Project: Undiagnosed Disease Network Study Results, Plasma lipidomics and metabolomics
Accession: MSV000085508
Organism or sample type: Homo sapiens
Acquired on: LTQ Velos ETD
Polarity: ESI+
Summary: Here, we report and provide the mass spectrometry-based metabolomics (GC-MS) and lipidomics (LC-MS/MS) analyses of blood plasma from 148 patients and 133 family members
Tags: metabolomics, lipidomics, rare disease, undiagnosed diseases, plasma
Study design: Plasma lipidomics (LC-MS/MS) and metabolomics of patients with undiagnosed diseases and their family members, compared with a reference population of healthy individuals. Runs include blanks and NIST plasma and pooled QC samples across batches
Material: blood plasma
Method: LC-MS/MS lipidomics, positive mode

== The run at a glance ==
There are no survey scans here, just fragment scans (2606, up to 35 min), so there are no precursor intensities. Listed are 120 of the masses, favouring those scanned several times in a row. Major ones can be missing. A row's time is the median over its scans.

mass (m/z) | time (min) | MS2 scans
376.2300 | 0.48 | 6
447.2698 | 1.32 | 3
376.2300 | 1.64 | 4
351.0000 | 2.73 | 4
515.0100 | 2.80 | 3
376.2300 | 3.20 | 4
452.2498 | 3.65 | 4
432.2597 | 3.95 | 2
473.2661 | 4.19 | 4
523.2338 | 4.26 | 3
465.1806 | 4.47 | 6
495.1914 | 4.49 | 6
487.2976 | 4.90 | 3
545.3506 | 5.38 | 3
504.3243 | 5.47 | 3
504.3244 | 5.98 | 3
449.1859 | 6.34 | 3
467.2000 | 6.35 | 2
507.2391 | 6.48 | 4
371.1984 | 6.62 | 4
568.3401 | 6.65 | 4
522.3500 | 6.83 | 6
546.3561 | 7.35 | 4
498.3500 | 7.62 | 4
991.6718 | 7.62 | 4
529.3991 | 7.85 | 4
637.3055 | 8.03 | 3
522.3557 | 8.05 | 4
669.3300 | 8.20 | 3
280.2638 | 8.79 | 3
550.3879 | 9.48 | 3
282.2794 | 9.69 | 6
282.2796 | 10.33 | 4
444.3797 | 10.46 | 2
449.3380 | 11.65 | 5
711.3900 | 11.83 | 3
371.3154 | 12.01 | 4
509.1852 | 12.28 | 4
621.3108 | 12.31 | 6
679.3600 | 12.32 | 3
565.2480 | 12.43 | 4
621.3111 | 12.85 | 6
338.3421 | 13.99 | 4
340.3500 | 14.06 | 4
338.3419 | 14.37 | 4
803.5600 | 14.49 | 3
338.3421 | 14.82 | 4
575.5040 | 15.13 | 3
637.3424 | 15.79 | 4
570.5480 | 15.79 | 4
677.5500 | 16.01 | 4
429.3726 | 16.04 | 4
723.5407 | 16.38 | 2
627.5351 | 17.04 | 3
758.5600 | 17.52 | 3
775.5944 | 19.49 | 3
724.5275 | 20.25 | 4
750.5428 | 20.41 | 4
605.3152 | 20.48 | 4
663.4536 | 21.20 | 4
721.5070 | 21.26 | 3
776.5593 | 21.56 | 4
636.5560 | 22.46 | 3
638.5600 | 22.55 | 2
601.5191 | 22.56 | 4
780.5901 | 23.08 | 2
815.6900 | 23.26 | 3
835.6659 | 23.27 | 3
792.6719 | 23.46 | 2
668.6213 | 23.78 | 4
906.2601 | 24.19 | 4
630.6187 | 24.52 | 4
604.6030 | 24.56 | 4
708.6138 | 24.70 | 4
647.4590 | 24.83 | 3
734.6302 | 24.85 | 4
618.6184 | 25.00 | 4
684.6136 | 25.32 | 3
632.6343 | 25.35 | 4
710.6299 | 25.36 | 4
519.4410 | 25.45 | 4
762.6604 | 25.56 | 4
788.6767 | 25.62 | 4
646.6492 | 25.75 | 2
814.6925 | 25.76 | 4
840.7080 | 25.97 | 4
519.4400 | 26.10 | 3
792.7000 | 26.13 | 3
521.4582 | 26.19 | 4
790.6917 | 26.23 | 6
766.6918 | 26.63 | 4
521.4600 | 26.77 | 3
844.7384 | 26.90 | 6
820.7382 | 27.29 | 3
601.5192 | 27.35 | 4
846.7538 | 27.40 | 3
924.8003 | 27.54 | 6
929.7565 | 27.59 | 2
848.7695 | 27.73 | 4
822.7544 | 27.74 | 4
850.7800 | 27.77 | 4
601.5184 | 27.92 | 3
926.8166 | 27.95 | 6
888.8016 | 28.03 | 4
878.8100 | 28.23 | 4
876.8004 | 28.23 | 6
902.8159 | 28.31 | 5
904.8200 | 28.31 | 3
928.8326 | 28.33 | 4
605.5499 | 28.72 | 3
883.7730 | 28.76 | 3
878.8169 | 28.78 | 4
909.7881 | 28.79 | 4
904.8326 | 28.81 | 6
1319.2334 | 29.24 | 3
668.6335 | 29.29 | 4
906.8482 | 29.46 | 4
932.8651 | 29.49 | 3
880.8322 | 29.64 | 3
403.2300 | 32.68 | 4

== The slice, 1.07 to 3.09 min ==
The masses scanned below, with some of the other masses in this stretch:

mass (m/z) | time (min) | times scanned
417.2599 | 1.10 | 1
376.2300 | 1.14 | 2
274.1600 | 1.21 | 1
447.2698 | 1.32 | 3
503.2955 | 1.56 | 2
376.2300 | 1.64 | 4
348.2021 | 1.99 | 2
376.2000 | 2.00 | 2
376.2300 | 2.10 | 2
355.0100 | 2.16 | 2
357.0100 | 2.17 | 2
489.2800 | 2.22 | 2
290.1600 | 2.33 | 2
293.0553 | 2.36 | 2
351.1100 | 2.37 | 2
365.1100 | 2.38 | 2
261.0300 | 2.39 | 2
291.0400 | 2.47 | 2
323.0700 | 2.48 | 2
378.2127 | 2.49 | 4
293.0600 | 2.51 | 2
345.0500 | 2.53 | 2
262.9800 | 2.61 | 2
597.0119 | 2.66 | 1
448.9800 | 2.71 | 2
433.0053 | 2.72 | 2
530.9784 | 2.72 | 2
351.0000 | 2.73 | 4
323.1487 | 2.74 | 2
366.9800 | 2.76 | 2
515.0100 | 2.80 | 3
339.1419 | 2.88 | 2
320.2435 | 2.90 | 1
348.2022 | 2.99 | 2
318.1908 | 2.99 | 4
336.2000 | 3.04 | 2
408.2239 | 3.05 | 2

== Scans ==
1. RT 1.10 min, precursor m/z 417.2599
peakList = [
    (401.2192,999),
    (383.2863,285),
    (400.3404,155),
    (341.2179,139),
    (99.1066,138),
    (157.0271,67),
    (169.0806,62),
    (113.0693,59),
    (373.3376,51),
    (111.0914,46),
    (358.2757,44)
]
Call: Best ion formula, uncertain: C23H38NaO5+. A better scan would help confirm this. Much of the strong signal is not assigned to this ion.

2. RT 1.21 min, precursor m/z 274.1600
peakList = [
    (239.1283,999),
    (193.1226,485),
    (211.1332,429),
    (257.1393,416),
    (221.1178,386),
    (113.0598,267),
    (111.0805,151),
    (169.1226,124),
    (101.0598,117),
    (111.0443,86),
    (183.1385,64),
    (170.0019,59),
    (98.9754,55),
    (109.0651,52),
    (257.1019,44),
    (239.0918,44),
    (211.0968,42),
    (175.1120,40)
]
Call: Low-mass fragments fit 169.1226 C10H17O2+, 113.0598 C6H9O2+, 111.0805 C7H11O+, 111.0443 C6H7O2+, 109.0651 C7H9O+, 101.0598 C5H9O2+. No formula scored well. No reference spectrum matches.

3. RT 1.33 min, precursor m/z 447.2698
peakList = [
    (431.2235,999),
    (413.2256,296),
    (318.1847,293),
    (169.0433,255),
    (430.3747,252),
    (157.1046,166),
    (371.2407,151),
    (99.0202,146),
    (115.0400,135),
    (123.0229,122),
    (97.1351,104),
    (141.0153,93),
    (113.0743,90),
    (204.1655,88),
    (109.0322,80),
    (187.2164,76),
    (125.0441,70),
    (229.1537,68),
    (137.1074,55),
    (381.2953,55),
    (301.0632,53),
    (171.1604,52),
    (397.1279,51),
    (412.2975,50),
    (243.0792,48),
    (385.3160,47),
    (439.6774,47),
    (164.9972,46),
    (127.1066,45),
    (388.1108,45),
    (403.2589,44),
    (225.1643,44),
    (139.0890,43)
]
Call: Low-mass fragments fit 171.1604 C8H19N4+, 137.1074 C8H13N2+. No formula scored well. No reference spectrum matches.

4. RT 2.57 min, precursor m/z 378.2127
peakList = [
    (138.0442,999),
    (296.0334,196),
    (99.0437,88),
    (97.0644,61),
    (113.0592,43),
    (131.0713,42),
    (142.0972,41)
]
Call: Best ion formula, uncertain: C17H32NO8+. Another ion of the same compound would help confirm this.

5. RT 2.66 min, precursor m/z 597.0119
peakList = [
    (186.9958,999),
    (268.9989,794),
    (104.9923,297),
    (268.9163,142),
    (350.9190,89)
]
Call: Reads as salt cluster ion (C14H21O14Na8+).

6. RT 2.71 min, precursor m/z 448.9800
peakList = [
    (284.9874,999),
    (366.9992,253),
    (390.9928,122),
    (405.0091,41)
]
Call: Reads as inorganic or metal-containing ion. A better scan would help confirm this.

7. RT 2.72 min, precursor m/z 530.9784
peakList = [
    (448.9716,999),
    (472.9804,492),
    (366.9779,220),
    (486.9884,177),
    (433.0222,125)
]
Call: Reads as inorganic or metal-containing ion.

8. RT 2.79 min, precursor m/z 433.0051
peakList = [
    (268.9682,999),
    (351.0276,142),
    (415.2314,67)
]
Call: Reads as salt cluster ion (C10H15O10Na6+). A better scan would help confirm this.

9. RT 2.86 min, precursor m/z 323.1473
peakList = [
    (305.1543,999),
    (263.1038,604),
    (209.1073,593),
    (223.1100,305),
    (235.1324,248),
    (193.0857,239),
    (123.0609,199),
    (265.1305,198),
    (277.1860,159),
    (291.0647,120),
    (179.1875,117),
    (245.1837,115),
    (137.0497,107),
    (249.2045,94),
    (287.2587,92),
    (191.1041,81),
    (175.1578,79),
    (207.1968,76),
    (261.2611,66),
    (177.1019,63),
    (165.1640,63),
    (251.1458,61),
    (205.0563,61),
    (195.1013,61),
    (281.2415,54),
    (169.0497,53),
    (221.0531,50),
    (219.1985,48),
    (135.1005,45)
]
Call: Best ion formula, uncertain: C15H24NaO6+. A better scan would help confirm this.

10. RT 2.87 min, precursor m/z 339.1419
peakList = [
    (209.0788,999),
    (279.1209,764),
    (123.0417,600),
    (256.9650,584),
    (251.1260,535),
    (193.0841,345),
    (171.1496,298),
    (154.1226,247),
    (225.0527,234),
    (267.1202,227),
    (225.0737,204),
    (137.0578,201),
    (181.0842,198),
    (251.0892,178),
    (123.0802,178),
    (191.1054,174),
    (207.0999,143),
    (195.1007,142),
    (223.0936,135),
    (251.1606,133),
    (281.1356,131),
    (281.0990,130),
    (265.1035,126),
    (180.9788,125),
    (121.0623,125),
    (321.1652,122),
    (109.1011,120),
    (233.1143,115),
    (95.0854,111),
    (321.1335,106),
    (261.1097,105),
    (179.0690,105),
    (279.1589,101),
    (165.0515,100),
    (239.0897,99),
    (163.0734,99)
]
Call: Losses from the precursor: C2H4O2 to 279.1209, C5H8O4 to 207.0999, C6H10O4 to 193.0841. Low-mass fragments fit 171.1496 C9H19N2O+, 109.1011 C8H13+, 95.0854 C7H11+. Tentative formulas, best first: C13H19N6O5+ 0.13. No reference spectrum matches.

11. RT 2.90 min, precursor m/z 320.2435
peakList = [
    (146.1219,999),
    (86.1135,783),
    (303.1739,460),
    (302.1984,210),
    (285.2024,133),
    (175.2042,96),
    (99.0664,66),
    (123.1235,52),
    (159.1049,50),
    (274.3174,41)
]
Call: Best ion formula, uncertain: C16H34NO5+. A better scan would help confirm this.

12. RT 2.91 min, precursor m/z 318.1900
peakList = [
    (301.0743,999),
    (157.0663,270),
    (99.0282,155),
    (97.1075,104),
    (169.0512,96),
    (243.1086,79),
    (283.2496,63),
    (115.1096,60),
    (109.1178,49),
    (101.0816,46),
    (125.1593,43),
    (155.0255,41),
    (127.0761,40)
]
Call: Ion formula C15H28NO6+; adduct and structure open. A better scan would help confirm this. Much of the strong signal is not assigned to this ion.

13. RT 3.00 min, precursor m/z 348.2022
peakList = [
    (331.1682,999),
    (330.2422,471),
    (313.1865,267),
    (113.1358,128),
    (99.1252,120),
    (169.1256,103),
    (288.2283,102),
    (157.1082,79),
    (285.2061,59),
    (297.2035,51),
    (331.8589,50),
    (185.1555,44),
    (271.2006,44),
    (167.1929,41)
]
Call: Best ion formula, uncertain: C16H30NO7+. A better scan would help confirm this.

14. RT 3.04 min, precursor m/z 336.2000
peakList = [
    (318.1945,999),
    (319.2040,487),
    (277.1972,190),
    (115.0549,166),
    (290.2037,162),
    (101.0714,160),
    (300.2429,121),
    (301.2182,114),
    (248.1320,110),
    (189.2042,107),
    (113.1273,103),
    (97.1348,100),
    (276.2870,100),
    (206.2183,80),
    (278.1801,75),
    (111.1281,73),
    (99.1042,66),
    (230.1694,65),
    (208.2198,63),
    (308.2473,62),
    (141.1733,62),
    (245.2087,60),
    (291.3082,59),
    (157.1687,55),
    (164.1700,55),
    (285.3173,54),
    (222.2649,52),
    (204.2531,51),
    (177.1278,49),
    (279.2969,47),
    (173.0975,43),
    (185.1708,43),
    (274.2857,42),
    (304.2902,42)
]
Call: Low-mass fragments fit 115.0549 C9H7+, 101.0714 C4H9N2O+. No formula scored well. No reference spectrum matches.

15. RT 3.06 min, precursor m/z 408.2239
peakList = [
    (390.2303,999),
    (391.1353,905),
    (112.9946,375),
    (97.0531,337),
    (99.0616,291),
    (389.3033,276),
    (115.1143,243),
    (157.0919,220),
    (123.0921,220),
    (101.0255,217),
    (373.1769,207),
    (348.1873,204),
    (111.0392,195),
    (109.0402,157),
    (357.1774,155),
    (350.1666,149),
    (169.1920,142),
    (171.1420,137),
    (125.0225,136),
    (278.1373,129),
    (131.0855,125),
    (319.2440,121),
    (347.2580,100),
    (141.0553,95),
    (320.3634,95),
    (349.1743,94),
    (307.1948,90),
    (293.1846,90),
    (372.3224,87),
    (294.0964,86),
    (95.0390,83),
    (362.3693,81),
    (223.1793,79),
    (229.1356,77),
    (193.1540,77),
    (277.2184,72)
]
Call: Low-mass fragments fit 141.0553 C7H9O3+, 131.0855 C10H11+, 123.0921 C7H11N2+, 109.0402 C5H5N2O+. No formula scored well. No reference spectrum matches.

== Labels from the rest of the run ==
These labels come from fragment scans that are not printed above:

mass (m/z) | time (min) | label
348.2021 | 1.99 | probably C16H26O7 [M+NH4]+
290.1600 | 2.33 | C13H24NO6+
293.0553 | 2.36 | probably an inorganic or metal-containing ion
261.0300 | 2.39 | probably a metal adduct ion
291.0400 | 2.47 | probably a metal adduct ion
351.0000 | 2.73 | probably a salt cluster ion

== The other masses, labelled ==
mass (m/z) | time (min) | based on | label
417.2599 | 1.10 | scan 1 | tentatively C23H38NaO5+ (the spectrum may be mixed)
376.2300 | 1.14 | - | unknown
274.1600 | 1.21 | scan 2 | unknown
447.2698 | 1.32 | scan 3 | unknown
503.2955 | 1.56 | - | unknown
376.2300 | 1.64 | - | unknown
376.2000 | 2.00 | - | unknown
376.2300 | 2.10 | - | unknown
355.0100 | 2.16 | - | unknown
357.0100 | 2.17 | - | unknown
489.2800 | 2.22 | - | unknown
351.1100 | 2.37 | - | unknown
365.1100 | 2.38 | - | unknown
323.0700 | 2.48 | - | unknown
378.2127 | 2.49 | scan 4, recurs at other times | tentatively C17H32NO8+ (perhaps background, or a peak's tail)
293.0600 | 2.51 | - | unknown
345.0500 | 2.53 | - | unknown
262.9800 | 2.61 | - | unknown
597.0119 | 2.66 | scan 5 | probably a salt cluster ion
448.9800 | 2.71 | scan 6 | probably an inorganic or metal-containing ion
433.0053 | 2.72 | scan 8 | probably a salt cluster ion
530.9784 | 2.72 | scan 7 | probably an inorganic or metal-containing ion
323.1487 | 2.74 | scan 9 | tentatively C15H24NaO6+
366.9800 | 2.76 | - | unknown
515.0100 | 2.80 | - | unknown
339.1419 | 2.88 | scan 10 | unknown
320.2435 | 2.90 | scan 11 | tentatively C16H34NO5+
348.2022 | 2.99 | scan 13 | tentatively C16H30NO7+
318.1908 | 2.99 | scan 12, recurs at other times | probably C15H28NO6+ (the spectrum may be mixed) (perhaps background, or a peak's tail)
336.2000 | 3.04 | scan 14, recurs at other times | unknown (perhaps background, or a peak's tail)
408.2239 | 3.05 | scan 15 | unknown